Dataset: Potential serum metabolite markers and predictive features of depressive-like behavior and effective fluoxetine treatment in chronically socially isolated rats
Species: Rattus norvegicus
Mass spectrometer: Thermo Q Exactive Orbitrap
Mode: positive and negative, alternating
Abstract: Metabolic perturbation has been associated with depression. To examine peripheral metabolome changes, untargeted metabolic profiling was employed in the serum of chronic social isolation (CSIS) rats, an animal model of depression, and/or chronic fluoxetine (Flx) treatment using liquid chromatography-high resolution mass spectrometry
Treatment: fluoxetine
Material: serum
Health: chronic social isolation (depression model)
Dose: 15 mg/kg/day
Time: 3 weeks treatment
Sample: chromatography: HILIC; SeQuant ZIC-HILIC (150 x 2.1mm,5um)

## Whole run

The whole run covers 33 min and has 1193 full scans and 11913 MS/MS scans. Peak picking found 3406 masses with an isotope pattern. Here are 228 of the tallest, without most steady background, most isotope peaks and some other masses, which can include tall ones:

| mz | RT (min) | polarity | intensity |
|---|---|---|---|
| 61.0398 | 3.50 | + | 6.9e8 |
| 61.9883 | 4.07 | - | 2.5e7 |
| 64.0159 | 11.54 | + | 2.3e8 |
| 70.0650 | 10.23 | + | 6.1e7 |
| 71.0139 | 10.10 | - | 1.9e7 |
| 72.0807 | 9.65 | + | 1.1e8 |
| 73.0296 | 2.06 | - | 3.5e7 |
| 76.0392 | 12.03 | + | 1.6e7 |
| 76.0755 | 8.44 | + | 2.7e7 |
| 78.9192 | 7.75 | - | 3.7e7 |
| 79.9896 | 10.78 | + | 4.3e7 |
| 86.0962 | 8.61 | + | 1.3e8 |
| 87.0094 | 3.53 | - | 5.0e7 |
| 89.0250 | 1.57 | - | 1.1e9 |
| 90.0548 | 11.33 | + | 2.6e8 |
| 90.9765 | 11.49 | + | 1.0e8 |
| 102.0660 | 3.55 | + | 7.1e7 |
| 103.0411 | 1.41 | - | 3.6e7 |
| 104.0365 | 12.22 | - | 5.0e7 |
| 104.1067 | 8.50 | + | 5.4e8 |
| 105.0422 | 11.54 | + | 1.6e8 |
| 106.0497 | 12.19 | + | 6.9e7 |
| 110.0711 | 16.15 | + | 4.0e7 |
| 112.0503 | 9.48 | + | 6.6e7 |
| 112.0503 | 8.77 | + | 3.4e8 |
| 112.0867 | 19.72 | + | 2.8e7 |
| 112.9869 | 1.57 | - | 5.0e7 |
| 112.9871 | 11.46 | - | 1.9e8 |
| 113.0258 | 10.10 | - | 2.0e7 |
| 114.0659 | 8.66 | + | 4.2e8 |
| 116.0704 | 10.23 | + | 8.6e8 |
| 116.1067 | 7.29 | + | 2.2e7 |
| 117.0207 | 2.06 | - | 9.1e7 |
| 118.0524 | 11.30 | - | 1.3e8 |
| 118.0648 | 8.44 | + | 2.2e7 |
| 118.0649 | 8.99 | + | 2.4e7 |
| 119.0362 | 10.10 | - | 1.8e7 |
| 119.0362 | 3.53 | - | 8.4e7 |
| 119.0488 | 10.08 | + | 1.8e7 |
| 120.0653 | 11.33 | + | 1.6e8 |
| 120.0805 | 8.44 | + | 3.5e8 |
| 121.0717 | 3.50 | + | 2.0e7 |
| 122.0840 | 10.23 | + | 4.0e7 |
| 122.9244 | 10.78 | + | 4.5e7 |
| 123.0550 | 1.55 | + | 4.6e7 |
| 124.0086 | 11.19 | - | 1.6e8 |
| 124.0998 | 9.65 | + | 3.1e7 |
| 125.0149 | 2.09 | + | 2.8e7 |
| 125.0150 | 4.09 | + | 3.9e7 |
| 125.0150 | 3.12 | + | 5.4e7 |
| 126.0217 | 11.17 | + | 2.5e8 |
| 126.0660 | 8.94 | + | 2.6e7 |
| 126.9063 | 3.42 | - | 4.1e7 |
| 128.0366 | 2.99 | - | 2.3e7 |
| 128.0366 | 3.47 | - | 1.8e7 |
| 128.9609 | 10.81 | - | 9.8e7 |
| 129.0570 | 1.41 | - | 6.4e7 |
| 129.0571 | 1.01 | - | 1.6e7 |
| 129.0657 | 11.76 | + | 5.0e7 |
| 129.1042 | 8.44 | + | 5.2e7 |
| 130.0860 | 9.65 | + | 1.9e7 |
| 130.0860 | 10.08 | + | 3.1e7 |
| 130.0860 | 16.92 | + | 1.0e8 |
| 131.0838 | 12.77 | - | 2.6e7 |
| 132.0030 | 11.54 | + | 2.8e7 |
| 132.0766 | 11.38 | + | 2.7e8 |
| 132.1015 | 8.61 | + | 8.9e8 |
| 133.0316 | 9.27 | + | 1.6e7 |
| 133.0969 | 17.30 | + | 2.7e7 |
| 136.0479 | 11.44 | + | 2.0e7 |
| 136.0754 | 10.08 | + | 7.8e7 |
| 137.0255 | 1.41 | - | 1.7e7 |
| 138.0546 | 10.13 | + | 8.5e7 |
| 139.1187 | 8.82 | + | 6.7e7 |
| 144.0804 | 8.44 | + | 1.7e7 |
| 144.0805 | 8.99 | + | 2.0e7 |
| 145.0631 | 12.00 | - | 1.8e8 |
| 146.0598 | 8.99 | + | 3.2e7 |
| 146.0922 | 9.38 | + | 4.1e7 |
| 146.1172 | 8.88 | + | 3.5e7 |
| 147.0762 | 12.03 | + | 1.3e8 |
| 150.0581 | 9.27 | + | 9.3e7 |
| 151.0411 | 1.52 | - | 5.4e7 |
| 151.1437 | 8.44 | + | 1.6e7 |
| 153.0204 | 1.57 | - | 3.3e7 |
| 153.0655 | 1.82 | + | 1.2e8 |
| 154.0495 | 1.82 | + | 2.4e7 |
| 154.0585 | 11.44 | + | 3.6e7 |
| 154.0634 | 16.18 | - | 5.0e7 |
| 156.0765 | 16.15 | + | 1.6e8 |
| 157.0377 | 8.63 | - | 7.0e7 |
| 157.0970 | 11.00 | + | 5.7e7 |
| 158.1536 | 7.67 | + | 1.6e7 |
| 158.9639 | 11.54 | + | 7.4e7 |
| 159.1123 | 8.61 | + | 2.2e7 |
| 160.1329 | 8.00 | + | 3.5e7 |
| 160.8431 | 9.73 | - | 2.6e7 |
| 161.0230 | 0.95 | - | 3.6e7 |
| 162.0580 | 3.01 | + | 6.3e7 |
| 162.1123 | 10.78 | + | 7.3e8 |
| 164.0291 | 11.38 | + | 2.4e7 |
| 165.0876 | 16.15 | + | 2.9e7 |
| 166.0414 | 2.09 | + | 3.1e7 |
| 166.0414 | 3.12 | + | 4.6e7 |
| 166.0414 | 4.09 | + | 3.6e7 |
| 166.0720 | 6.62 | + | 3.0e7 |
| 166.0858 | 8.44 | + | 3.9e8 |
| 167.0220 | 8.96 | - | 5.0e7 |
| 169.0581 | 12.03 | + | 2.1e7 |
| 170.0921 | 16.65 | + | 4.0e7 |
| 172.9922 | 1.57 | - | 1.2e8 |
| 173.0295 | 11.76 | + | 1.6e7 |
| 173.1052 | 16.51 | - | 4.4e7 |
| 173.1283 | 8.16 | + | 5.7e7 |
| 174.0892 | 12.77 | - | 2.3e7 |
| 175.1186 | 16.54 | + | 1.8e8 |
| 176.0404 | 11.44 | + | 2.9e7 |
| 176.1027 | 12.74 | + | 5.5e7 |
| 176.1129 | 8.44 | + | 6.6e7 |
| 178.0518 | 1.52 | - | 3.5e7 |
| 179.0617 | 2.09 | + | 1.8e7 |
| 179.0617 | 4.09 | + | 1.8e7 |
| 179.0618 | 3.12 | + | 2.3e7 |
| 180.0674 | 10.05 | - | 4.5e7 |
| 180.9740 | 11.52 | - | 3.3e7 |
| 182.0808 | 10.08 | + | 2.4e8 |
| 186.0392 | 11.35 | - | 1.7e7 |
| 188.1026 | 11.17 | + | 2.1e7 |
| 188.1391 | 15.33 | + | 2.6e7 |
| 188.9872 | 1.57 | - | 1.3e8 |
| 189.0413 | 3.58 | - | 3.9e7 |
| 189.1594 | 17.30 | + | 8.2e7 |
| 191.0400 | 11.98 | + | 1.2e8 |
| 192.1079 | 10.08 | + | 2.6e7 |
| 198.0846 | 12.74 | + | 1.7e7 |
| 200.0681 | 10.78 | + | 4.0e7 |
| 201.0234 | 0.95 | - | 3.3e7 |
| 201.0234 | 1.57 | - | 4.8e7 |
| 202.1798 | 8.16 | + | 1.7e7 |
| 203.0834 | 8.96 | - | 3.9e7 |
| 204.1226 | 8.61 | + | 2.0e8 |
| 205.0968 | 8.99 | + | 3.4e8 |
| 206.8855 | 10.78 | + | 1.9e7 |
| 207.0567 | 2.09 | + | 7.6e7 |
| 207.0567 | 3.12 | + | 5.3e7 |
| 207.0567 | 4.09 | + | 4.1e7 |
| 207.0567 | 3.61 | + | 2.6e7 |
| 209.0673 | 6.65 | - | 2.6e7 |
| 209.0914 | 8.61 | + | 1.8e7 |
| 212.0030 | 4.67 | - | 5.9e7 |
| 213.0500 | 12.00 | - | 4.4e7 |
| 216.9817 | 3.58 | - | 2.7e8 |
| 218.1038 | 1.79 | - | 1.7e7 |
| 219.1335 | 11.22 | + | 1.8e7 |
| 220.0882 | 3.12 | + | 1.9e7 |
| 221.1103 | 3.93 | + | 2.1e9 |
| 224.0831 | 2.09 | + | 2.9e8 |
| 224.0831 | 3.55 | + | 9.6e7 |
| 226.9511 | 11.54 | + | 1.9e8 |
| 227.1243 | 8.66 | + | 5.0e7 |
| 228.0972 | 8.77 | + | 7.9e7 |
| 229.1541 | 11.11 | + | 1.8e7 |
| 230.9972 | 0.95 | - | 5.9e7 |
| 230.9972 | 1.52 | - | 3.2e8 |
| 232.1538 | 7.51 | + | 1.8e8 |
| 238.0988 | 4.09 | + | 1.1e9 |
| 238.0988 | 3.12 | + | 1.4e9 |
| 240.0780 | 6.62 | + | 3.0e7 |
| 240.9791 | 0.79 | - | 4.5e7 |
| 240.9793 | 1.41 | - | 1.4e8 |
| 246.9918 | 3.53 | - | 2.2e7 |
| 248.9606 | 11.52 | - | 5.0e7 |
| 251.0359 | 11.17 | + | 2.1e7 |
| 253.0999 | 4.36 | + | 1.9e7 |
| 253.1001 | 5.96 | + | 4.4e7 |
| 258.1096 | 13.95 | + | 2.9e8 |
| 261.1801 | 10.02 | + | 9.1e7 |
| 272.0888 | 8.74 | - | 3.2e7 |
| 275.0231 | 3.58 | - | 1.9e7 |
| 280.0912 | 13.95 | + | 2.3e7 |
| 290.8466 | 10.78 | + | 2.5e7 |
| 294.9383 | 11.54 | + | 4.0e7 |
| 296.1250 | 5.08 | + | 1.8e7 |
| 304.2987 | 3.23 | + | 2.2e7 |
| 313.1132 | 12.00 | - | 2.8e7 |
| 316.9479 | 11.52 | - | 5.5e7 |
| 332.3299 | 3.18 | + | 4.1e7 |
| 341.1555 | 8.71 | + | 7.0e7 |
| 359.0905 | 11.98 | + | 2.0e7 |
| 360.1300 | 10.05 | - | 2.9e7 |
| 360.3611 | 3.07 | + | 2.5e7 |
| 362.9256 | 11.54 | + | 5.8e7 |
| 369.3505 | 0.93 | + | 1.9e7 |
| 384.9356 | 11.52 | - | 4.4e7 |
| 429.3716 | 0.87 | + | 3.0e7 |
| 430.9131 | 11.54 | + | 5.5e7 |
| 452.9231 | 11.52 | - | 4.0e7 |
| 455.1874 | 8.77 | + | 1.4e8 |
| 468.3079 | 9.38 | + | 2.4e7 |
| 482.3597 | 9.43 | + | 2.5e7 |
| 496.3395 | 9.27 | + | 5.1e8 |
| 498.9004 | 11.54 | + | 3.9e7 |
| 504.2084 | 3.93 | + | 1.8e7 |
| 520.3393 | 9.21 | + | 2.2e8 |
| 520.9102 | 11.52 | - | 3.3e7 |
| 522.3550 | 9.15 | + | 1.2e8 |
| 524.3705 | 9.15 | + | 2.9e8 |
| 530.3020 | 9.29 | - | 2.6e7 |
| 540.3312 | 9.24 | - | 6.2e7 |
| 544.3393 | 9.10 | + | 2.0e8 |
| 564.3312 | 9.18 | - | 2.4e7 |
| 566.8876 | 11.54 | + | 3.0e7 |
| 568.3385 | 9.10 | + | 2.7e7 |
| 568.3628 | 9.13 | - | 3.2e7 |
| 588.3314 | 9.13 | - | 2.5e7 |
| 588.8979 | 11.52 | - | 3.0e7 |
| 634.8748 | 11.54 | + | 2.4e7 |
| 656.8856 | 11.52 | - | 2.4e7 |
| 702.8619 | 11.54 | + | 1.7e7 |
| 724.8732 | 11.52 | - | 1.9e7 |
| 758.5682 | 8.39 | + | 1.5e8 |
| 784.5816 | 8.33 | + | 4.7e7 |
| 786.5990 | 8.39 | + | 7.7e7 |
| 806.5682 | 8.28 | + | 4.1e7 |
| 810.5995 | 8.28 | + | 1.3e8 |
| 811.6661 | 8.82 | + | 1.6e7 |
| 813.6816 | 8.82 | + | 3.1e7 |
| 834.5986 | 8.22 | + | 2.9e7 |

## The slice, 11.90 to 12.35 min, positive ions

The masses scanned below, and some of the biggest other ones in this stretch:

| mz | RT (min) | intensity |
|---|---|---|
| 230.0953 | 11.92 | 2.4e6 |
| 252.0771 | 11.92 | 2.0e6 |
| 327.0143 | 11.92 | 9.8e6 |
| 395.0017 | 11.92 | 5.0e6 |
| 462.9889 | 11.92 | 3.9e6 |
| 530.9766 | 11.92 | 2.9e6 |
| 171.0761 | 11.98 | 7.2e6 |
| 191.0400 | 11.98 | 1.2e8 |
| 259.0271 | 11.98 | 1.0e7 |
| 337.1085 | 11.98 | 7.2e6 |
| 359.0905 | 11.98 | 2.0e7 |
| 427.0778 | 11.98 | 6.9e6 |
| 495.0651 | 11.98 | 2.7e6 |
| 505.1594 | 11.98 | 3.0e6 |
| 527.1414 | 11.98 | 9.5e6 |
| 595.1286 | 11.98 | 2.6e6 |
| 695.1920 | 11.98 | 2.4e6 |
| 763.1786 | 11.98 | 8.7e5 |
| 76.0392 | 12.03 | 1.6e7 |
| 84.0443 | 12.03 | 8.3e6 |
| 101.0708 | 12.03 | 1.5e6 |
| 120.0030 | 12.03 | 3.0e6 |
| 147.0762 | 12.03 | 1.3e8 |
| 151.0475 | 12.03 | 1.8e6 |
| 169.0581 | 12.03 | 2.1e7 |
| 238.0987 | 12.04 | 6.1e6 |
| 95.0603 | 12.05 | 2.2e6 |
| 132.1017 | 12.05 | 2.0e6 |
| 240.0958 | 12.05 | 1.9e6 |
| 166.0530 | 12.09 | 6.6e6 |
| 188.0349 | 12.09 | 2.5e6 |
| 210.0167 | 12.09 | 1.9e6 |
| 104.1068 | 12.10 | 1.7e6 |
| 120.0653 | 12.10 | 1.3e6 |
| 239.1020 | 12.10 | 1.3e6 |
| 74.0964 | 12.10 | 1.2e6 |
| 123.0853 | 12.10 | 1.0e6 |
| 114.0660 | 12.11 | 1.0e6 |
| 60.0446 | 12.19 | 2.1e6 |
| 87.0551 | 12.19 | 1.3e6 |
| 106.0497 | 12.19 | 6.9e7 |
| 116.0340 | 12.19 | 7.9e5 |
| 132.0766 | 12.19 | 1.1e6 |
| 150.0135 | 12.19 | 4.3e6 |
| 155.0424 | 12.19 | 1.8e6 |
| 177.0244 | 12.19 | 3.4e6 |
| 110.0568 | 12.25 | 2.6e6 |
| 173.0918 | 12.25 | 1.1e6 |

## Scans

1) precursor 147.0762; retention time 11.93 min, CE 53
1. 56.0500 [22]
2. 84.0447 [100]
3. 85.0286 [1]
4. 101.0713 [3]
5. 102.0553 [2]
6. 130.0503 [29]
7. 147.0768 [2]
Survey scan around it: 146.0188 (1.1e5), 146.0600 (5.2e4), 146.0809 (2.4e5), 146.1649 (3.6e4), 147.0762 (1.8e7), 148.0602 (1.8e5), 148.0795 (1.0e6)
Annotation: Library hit: Glutamine; C5H10N2O3; [M+H]+; OC(=O)C(N)CCC(N)=O. Compound class: Organic acids and derivatives / Carboxylic acids and derivatives.

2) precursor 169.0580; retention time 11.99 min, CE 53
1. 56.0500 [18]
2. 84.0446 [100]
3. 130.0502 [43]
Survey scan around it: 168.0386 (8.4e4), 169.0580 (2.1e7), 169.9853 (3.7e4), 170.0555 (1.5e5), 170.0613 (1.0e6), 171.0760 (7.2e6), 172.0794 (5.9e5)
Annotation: Elutes with scan 1, and together they fit one molecule, C5H10N2O3, as [M+H]+ there and [M+Na]+ here. So this ion is probably C5H10N2NaO3+.
Candidates for C5H10N2O3 [M+Na]+, with the chance of each: Glutamine, NC(=O)CCC(N)C(=O)O: 0.19; not listed: 0.81

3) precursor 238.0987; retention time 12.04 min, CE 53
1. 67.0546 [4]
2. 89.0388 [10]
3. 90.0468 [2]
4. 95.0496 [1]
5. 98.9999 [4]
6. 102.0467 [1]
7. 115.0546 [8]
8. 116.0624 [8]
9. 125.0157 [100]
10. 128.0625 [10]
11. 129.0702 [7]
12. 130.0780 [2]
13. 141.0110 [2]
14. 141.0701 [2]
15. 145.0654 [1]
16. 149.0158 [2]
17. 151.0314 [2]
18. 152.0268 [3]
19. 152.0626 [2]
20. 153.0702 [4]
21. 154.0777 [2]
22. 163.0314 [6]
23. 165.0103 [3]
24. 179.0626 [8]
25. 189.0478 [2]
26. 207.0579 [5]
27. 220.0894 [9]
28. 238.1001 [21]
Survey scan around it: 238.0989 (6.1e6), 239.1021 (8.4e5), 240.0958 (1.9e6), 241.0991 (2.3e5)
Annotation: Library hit: Ketamine; C13H16ClNO; [M+H]+; CNC1(c2ccccc2Cl)CCCCC1=O. Belongs to Benzenoids / Benzene and substituted derivatives.

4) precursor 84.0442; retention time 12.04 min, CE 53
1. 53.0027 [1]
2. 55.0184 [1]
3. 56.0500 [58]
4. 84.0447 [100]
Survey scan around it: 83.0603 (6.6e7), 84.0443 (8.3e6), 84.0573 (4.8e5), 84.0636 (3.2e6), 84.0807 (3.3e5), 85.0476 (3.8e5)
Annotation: Appears at about the same time as scan 1, whose fragments include this mass, so it may be a piece broken off in the ion source. Without that clue: Ion formula C4H6NO+; adduct and structure open. Possibly formed in the source. (p = 0.98)

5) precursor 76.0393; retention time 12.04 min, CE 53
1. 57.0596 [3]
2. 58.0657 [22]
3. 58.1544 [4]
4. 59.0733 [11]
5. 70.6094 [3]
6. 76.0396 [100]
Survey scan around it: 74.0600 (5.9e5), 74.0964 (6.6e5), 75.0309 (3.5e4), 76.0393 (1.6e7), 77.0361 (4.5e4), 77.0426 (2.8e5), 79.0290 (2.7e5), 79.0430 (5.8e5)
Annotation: Best ion formula, uncertain: C2H6NO2+.

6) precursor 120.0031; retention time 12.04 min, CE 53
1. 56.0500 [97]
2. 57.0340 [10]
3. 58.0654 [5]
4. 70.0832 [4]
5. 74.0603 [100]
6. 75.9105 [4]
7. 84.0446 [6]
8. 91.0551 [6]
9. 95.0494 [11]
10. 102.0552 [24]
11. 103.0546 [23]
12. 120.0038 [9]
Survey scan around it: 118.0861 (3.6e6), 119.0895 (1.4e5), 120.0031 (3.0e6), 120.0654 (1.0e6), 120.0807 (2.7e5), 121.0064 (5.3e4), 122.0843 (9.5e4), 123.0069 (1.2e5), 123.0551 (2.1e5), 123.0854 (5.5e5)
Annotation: Unassigned.

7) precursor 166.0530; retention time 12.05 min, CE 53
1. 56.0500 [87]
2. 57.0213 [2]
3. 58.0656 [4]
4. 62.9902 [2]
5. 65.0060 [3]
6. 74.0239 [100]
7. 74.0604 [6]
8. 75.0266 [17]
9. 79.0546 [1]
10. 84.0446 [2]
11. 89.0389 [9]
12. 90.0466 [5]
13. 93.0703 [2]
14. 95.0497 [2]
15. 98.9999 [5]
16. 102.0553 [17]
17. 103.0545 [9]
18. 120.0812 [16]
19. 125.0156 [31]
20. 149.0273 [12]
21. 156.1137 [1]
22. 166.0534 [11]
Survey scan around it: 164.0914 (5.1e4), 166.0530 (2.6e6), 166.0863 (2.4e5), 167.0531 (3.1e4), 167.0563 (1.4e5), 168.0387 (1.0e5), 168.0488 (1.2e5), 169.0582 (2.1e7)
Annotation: Mass differences fit NH3 to 149.0273. [M+H]+ of C5H11NO3S, probably Methionine sulfoxide, C[S+]([O-])CCC(N)C(=O)O. (p = 0.85). Likely class: Carboxylic acids and derivatives.
Candidates for C5H11NO3S [M+H]+, with the chance of each: Methionine sulfoxide, C[S+]([O-])CCC(N)C(=O)O: 0.85; not listed: 0.15

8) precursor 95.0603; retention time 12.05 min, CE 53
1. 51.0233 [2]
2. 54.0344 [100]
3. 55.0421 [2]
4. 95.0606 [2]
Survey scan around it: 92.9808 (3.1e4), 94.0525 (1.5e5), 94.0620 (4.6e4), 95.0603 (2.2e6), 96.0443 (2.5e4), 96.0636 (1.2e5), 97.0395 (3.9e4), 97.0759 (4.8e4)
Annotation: Ion formula C5H7N2+; adduct and structure open. (p = 0.98)

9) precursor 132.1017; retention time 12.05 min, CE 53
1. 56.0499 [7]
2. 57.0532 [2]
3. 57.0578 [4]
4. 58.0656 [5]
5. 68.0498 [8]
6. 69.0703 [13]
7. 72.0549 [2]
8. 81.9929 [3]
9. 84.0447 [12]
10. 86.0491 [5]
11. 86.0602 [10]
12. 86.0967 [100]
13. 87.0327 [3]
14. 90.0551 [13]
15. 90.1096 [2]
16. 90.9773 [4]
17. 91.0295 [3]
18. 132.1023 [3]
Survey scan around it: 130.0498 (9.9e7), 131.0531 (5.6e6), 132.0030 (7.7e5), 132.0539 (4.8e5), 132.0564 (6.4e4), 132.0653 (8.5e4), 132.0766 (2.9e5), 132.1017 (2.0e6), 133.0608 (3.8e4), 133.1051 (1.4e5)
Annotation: Mass differences fit C3H6 to 90.0551, CH2O2 to 86.0967. [M+H]+ of C6H13NO2; a weak lead is Leucine, CC(C)CC(N)C(=O)O or something close to it. (p = 0.53) Likely class: Carboxylic acids and derivatives.

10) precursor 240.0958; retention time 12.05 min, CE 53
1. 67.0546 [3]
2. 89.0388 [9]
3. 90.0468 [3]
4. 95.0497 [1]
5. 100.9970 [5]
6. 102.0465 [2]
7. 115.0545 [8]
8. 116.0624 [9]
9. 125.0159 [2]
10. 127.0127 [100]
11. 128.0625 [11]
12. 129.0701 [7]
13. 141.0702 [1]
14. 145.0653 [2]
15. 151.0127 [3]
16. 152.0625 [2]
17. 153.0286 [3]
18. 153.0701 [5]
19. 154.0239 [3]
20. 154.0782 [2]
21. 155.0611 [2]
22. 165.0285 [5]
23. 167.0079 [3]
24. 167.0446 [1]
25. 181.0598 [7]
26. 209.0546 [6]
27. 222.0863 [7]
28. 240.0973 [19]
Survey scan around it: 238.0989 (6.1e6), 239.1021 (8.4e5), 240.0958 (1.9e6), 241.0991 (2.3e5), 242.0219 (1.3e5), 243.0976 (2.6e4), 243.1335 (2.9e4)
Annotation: Ion formula C13H17ClNO+; adduct and structure open. The selected precursor is its M+2 isotope peak.

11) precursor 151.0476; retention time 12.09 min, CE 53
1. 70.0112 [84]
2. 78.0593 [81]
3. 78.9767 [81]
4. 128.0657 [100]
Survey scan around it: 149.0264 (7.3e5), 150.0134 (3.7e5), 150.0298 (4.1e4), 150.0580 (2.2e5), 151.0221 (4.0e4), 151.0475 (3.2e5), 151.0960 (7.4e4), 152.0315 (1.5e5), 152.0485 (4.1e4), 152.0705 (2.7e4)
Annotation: Best ion formula, uncertain: C5H8N2NaO2+. This ion alone may not settle the call. Much of the strong signal is not assigned to this ion.

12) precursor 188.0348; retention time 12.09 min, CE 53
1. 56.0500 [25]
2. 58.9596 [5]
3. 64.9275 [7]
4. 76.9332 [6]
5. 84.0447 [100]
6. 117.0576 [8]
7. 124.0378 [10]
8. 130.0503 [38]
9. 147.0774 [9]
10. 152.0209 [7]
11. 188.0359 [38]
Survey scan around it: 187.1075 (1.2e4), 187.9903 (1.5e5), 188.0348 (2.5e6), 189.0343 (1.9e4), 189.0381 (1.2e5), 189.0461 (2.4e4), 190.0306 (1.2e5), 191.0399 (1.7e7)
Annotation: Elutes with scan 7, and together they fit one molecule, C5H11NO3S, as [M+H]+ there and [M+Na]+ here. [M+Na]+ of C5H11NO3S, probably Methionine sulfoxide, C[S+]([O-])CCC(N)C(=O)O. (p = 0.76).
Candidates for C5H11NO3S [M+Na]+, with the chance of each: Methionine sulfoxide, C[S+]([O-])CCC(N)C(=O)O: 0.76; not listed: 0.24

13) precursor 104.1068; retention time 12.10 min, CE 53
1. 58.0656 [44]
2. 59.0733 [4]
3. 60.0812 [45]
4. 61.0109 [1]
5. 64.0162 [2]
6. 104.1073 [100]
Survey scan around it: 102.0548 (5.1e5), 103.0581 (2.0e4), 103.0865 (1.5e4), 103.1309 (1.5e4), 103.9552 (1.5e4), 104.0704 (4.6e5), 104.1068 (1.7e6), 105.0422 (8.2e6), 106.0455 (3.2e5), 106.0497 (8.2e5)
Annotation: Mass differences fit C2H6O to 58.0656. Tentatively Choline, C[N+](C)(C)CCO (C5H14NO, [M]+). (p = 0.59). Likely class: Organonitrogen compounds.
Candidates for C5H14NO [M]+, with the chance of each: Choline, C[N+](C)(C)CCO: 0.59; not listed: 0.41

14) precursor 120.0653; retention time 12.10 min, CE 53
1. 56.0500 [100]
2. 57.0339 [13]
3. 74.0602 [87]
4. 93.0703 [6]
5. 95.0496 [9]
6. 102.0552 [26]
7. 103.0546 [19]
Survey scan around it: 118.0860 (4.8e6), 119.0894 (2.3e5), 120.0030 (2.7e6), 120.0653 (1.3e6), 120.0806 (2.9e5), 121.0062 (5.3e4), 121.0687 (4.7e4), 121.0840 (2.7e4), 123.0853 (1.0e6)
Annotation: Likely formula C4H9NO3 ([M+H]+, ion C4H10NO3+). (p = 0.98). Likely class: Carboxylic acids and derivatives.
Candidates for C4H9NO3 [M+H]+, with the chance of each: threonine, CC(O)C(N)C(=O)O: 0.16; not listed: 0.84

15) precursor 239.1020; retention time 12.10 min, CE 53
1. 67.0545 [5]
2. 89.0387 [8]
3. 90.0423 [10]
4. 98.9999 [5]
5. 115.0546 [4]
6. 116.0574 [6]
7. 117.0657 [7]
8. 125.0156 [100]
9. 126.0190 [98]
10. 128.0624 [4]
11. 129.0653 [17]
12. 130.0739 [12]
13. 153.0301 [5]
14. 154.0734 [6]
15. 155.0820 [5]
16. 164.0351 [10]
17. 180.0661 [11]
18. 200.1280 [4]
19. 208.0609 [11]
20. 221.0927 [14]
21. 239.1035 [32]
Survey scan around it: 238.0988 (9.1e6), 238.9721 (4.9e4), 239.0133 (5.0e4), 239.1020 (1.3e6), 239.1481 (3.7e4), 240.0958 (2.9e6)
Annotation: Mass differences fit H2O to 221.0927, CH5N to 208.0609. Ion formula C13H17ClNO+; adduct and structure open. The selected precursor is its M+1 isotope peak.

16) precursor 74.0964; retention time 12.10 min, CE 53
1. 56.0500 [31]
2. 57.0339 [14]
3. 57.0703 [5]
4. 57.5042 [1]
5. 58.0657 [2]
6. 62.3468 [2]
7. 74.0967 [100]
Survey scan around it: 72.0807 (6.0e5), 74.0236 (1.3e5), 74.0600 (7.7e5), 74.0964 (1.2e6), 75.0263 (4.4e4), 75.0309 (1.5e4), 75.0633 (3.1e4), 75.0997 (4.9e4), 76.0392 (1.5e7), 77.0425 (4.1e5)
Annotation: Mass differences fit NH3 to 57.0703. Best ion formula, uncertain: C4H12N+.

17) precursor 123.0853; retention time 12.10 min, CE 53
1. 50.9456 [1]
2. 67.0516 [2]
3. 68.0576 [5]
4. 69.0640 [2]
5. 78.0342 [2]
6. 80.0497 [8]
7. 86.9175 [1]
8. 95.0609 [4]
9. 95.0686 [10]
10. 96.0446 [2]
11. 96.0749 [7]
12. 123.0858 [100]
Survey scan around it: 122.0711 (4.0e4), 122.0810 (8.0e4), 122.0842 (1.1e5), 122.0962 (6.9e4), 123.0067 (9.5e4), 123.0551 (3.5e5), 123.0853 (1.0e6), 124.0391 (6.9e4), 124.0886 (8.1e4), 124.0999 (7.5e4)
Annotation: Mass differences fit HCN to 96.0749.

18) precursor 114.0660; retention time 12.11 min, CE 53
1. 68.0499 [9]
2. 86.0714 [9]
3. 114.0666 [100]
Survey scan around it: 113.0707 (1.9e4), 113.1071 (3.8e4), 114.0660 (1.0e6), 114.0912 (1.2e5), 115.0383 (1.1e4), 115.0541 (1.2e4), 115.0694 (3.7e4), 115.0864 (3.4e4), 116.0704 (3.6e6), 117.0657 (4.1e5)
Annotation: Mass differences fit CO to 86.0714. Ion formula C4H8N3O+; adduct and structure open. A better scan would help confirm this.

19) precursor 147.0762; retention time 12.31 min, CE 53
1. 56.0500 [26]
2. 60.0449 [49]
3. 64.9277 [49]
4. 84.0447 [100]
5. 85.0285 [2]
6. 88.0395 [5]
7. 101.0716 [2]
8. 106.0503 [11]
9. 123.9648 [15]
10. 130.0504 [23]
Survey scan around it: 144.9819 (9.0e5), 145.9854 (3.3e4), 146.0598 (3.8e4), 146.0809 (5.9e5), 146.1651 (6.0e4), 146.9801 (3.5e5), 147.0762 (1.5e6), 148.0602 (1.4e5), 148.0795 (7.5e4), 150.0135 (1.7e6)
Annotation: Ion formula C5H11N2O3+; adduct and structure open. (p = 1.00) Likely class: Carboxylic acids and derivatives.

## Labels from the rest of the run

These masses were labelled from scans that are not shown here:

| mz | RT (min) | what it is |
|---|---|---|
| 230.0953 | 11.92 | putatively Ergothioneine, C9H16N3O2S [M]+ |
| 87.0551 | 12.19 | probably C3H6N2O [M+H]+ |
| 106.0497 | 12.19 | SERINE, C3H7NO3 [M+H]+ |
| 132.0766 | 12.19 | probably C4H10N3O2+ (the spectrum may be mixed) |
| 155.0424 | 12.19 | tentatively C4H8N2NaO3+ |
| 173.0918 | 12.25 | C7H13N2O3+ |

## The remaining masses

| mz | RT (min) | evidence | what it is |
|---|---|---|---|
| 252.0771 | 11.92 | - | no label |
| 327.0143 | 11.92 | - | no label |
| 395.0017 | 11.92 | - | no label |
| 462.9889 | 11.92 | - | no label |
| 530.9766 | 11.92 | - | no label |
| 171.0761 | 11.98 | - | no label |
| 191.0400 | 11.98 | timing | probably [M+2Na-H]+ of the molecule that gives 147.0762 (putatively Glutamine) |
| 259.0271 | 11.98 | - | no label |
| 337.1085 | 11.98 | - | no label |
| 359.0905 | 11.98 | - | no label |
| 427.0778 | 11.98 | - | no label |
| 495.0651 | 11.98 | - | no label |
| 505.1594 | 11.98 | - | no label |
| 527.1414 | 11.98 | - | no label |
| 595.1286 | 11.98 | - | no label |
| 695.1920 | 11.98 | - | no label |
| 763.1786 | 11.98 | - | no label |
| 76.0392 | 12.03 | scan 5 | tentatively C2H6NO2+ |
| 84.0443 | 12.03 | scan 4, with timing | C4H6NO+, probably an in-source fragment of the molecule that gives 147.0762 (putatively Glutamine) |
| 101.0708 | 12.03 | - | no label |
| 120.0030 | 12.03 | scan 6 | no label |
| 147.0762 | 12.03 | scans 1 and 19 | putatively Glutamine, C5H10N2O3 [M+H]+ |
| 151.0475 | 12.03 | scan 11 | tentatively C5H8N2NaO2+ (the spectrum may be mixed) |
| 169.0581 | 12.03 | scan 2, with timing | probably [M+Na]+ of the molecule that gives 147.0762 (putatively Glutamine) |
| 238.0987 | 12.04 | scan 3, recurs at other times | putatively Ketamine, C13H16ClNO [M+H]+ (perhaps background, or a peak's tail) |
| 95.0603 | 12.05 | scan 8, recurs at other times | C5H7N2+ (perhaps background, or a peak's tail) |
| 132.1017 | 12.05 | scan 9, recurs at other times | tentatively Leucine or an isomer, C6H13NO2 [M+H]+ (perhaps background, or a peak's tail) |
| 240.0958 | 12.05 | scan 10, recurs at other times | perhaps an isotope peak of C13H17ClNO+ (perhaps background, or a peak's tail) |
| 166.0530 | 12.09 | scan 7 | likely Methionine sulfoxide, C5H11NO3S [M+H]+ |
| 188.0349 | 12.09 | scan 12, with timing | probably [M+Na]+ of the molecule that gives 166.0530 (likely Methionine sulfoxide) |
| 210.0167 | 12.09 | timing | probably [M+2Na-H]+ of the molecule that gives 166.0530 (likely Methionine sulfoxide) |
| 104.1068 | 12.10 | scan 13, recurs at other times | tentatively Choline, C5H14NO [M]+ (perhaps background, or a peak's tail) |
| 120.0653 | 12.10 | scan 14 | probably C4H9NO3 [M+H]+ |
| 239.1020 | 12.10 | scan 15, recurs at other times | perhaps an isotope peak of C13H17ClNO+ (perhaps background, or a peak's tail) |
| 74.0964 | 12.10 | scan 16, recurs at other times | tentatively C4H12N+ (perhaps background, or a peak's tail) |
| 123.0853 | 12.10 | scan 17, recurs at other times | no label (perhaps background, or a peak's tail) |
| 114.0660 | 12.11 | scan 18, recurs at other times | probably C4H8N3O+ (perhaps background, or a peak's tail) |
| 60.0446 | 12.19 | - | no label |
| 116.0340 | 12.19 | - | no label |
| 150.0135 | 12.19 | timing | probably [M+2Na-H]+ of the molecule that gives 106.0497 (SERINE) |
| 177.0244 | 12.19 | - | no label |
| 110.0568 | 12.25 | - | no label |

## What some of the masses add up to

- At 12.03 min, 4 masses probably come from one molecule, putatively Glutamine (C5H10N2O3): 147.0762 [M+H]+, 169.0581 [M+Na]+, 191.0400 [M+2Na-H]+ and 84.0443 fragment.
- At 12.09 min, 3 masses probably come from one molecule, likely Methionine sulfoxide (C5H11NO3S): 166.0530 [M+H]+, 188.0349 [M+Na]+ and 210.0167 [M+2Na-H]+.
- At 12.19 min, 2 masses probably come from one molecule, SERINE (C3H7NO3): 106.0497 [M+H]+ and 150.0135 [M+2Na-H]+.